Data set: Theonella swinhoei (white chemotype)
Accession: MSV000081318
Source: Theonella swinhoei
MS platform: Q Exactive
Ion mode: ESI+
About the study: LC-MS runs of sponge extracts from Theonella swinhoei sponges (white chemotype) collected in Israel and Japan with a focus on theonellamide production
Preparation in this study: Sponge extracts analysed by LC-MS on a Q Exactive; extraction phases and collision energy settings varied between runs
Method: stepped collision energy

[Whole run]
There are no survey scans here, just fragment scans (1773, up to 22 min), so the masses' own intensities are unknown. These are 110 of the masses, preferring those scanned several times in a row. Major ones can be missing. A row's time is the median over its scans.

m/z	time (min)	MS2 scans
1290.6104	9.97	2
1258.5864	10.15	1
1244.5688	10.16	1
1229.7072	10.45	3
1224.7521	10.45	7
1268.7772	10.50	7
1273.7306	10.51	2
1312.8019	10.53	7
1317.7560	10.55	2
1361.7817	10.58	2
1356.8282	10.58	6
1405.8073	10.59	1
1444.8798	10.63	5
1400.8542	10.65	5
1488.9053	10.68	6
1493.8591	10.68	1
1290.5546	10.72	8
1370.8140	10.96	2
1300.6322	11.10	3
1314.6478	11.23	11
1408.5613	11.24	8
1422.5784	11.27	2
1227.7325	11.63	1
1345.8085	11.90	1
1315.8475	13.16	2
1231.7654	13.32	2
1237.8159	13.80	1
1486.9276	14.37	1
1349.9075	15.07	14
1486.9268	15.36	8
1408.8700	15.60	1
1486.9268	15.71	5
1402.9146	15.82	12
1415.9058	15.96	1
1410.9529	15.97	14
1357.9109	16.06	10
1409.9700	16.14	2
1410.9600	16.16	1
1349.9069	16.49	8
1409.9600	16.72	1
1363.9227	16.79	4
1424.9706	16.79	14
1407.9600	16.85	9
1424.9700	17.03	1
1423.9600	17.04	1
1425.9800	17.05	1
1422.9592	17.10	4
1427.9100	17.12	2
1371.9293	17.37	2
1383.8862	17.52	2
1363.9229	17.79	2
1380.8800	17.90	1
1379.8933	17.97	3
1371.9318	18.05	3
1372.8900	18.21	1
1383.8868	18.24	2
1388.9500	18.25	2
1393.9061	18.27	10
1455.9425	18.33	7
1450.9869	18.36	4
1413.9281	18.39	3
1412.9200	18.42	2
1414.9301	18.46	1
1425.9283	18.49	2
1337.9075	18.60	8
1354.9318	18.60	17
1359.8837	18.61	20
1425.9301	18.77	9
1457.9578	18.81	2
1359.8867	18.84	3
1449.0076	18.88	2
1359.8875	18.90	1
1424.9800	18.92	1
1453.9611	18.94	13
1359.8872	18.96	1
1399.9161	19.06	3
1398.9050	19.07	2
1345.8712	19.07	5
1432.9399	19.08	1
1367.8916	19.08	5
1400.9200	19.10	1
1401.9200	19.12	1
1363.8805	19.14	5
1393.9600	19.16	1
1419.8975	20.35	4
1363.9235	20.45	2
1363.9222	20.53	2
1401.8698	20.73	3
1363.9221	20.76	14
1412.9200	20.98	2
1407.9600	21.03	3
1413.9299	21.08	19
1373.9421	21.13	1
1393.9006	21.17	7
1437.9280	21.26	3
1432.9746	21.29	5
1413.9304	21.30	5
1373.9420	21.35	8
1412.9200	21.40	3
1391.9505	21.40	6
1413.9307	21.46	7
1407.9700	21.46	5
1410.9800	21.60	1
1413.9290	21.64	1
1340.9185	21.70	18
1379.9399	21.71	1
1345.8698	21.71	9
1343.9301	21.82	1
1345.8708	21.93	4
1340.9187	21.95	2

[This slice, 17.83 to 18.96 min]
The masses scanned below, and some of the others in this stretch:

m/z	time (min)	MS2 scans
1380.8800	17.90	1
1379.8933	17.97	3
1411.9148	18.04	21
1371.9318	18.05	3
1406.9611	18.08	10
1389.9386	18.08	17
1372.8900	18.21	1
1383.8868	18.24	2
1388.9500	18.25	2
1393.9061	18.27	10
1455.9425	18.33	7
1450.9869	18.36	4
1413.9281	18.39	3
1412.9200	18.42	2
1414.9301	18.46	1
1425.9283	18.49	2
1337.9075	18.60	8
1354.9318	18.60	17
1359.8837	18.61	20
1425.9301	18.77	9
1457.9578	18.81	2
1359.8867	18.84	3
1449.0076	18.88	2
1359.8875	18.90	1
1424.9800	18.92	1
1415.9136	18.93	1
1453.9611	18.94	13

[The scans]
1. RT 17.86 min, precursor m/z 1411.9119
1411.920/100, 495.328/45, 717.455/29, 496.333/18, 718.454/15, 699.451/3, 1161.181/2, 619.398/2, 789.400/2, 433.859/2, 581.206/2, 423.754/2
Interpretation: Tentative composition C78H132NaO20+.

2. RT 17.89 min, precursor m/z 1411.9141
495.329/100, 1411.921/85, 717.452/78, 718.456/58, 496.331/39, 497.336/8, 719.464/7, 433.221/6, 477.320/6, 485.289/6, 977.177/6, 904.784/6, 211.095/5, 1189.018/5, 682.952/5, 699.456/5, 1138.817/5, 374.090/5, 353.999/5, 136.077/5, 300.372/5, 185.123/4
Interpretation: Tentative composition C78H132NaO20+.
Annotated peaks:
- m/z 211.095 C9H16NaO4+
- m/z 433.221 C22H34NaO7+
- m/z 477.320 C26H46NaO6+
- m/z 485.289 C27H42NaO6+
- m/z 1411.921 precursor

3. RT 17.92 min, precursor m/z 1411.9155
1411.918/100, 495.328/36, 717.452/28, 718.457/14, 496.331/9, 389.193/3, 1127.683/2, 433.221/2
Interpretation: Tentative composition C78H132NaO20+.

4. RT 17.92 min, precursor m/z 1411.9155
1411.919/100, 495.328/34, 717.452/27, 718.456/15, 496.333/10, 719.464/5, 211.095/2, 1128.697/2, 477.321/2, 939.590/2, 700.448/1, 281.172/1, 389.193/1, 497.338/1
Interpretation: Tentative composition C78H132NaO20+.

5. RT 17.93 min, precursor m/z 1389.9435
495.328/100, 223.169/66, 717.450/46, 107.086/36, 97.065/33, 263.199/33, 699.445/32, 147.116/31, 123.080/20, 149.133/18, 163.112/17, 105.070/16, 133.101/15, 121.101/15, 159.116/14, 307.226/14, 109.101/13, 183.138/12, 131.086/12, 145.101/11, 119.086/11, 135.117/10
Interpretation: [M+H]+ of C78H132O20; probably Swinholide A, COC1CC(C)OC(CCC(C)C(O)C(C)C2OC(=O)C=CC(C)=CCC(O)CC3C=CCC(CC(OC)C(C)C(O)CC(O)C(C)C(C(C)C(O)C(C)CCC4CC(OC)CC(C)O4)OC(=O)C=CC(C)=CCC(O)CC4C=CCC(CC(OC)C(C)C(O)CC(O)C2C)O4)O3)C1 or a near isomer.
Annotated peaks:
- m/z 97.065 C6H9O+
- m/z 105.070 C8H9+
- m/z 107.086 C8H11+
- m/z 109.101 C8H13+
- m/z 119.086 C9H11+

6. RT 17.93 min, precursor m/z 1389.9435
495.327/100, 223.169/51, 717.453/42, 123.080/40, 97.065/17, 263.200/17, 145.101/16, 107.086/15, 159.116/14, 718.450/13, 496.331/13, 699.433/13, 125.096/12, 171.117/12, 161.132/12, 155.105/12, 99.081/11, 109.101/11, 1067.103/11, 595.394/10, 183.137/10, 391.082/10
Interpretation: [M+H]+ of C78H132O20; probably Swinholide A, COC1CC(C)OC(CCC(C)C(O)C(C)C2OC(=O)C=CC(C)=CCC(O)CC3C=CCC(CC(OC)C(C)C(O)CC(O)C(C)C(C(C)C(O)C(C)CCC4CC(OC)CC(C)O4)OC(=O)C=CC(C)=CCC(O)CC4C=CCC(CC(OC)C(C)C(O)CC(O)C2C)O4)O3)C1 or a near isomer. This scan alone may not settle the call.
Annotated peaks:
- m/z 97.065 C6H9O+
- m/z 99.081 C6H11O+
- m/z 107.086 C8H11+
- m/z 109.101 C8H13+
- m/z 391.082 C22H15O7+

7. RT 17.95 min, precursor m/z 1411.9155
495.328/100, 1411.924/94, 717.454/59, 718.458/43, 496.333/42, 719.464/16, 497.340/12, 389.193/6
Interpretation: Tentative composition C78H132NaO20+.
Annotated peaks:
- m/z 389.193 C29H25O+
- m/z 497.340 C33H46NaO2+
- m/z 1411.924 precursor

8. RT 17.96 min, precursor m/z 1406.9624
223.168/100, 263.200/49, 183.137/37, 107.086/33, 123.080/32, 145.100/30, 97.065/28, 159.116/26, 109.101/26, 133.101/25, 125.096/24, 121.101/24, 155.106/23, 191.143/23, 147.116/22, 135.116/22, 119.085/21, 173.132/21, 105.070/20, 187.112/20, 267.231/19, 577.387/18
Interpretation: Tentative composition C78H136NO20+. This scan alone may not settle the call.

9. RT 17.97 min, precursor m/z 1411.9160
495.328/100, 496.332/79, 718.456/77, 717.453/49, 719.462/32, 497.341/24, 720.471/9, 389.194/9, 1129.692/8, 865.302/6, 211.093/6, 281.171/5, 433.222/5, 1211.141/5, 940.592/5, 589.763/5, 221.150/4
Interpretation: C78H132NaO20+; most likely C78H132O20 as [M+Na]+. No structure assigned.
Structure candidates for C78H132O20 [M+Na]+, most likely first:
- Swinholide A, COC1CC(C)OC(CCC(C)C(O)C(C)C2OC(=O)C=CC(C)=CCC(O)CC3C=CCC(CC(OC)C(C)C(O)CC(O)C(C)C(C(C)C(O)C(C)CCC4CC(OC)CC(C)O4)OC(=O)C=CC(C)=CCC(O)CC4C=CCC(CC(OC)C(C)C(O)CC(O)C2C)O4)O3)C1 0.23
- not listed 0.77
Annotated peaks:
- m/z 389.194 C20H30NaO6+
- m/z 496.332 C33H45NaO2+•
- m/z 497.341 C33H46NaO2+

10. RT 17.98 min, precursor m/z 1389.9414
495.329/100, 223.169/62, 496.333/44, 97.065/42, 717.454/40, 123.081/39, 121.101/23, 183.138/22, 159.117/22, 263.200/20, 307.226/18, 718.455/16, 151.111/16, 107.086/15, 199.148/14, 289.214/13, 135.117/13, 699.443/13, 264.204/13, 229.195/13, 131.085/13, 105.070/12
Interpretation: C78H133O20+; most likely C78H132O20 as [M+H]+. No structure assigned. This scan alone may not settle the call.
Annotated peaks:
- m/z 97.065 C6H9O+
- m/z 105.070 C8H9+
- m/z 107.086 C8H11+
- m/z 199.148 C15H19+

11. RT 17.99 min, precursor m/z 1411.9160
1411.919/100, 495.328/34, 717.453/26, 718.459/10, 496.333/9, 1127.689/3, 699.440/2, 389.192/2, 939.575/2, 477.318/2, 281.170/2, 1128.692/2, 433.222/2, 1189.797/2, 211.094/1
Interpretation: Tentative composition C78H132NaO20+.

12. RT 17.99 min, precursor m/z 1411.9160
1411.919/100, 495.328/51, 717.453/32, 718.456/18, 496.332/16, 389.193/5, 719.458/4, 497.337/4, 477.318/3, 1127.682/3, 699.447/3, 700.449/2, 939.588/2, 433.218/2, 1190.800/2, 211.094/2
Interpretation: Tentative composition C78H132NaO20+.

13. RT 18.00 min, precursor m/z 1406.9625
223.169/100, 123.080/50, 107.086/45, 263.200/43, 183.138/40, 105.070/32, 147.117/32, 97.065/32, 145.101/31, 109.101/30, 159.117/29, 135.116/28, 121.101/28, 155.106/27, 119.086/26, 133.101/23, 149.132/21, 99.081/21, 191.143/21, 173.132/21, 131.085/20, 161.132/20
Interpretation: Tentative composition C78H136NO20+.
Annotated peaks:
- m/z 97.065 C6H9O+
- m/z 99.081 C6H11O+
- m/z 105.070 C8H9+
- m/z 107.086 C8H11+
- m/z 109.101 C8H13+
- m/z 119.086 C9H11+

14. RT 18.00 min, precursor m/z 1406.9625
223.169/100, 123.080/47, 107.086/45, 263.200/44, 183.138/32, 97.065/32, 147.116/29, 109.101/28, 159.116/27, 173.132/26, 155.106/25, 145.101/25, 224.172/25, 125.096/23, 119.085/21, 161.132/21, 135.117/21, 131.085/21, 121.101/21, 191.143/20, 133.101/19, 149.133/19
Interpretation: Tentative composition C78H136NO20+.
Annotated peaks:
- m/z 97.065 C6H9O+
- m/z 107.086 C8H11+
- m/z 109.101 C8H13+
- m/z 119.085 C9H11+

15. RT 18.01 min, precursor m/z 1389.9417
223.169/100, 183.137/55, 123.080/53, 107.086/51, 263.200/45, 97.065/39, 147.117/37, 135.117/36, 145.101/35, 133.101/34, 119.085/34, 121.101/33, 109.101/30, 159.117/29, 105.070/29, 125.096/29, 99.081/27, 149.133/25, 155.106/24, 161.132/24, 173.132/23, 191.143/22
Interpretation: Tentative composition C78H133O20+.
Annotated peaks:
- m/z 97.065 C6H9O+
- m/z 99.081 C6H11O+
- m/z 105.070 C8H9+
- m/z 107.086 C8H11+
- m/z 109.101 C8H13+
- m/z 119.085 C9H11+

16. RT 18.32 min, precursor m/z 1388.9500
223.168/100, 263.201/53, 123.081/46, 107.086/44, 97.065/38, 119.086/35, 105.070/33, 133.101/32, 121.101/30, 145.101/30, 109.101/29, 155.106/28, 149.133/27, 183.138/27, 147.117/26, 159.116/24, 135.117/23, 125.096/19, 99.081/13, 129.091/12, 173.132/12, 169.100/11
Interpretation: Tentative composition C78H134NO19+. Another ion of the same compound would help confirm this.
Annotated peaks:
- m/z 97.065 C6H9O+
- m/z 99.081 C6H11O+
- m/z 105.070 C8H9+
- m/z 107.086 C8H11+
- m/z 109.101 C8H13+
- m/z 119.086 C9H11+
- m/z 129.091 C7H13O2+

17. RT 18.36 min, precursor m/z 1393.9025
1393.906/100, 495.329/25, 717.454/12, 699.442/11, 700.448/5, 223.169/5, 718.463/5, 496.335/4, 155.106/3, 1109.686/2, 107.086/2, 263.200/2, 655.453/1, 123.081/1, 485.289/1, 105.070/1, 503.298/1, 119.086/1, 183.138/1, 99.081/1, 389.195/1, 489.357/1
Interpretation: By mass alone: 107.086 C8H11+, 105.070 C8H9+.

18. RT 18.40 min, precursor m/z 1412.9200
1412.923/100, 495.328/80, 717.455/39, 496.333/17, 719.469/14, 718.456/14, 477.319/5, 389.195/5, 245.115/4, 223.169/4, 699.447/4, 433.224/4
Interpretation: Tentative composition C78H132NaO20+. What was isolated is the M+1 isotope of that ion.

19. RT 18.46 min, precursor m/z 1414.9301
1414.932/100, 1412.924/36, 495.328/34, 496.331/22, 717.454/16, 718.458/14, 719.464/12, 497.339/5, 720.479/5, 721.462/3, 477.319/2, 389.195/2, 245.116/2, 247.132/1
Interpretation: Tentative composition C77H133NNaO20+. Another ion of the same compound would help confirm this.

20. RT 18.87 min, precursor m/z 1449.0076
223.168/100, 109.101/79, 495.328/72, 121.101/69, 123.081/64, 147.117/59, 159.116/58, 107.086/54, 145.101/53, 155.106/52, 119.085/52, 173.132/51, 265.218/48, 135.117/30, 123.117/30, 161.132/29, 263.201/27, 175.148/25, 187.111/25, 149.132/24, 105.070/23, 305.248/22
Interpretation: By mass alone: 123.117 C9H15+, 119.085 C9H11+, 109.101 C8H13+, 107.086 C8H11+, 105.070 C8H9+.

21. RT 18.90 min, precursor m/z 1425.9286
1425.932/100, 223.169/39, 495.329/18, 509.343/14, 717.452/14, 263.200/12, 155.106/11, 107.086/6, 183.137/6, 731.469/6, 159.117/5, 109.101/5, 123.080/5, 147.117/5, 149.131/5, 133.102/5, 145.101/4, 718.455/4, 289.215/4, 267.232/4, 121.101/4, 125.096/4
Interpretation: By mass alone: 109.101 C8H13+, 107.086 C8H11+.

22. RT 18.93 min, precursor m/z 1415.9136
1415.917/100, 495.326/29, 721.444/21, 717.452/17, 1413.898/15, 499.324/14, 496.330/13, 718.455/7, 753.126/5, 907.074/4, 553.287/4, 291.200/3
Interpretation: Tentative composition C77H132NaO21+. Another ion of the same compound would help confirm this.

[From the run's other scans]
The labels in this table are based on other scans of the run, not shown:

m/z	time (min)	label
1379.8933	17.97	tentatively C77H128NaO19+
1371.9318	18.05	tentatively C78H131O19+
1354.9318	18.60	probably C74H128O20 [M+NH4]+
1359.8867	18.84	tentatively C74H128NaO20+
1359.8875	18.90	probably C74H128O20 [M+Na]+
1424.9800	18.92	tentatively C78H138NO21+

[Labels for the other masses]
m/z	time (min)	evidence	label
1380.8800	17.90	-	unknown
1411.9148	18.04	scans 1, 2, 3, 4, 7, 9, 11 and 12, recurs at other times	probably C78H132O20 [M+Na]+ (perhaps background, or a peak's tail)
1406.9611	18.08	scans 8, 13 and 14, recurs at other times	tentatively C78H136NO20+ (perhaps background, or a peak's tail)
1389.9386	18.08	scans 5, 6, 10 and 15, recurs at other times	likely Swinholide A or an isomer, C78H132O20 [M+H]+ (perhaps background, or a peak's tail)
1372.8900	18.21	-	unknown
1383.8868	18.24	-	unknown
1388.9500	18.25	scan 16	tentatively C78H134NO19+
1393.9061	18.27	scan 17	unknown
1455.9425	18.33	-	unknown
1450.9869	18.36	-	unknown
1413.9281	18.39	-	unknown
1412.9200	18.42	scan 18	perhaps an isotope peak of C78H132NaO20+
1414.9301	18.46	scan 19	tentatively C77H133NNaO20+
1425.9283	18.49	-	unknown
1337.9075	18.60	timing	probably [M+H]+ of the molecule that gives 1354.9318 (C74H128O20)
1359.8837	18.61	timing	probably [M+Na]+ of the molecule that gives 1354.9318 (C74H128O20)
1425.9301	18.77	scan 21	unknown
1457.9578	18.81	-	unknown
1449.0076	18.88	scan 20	unknown
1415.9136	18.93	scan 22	tentatively C77H132NaO21+
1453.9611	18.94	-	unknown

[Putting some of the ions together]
- At 18.60 min, 3 masses probably come from one molecule, C74H128O20: 1354.9318 [M+NH4]+, 1337.9075 [M+H]+ and 1359.8837 [M+Na]+.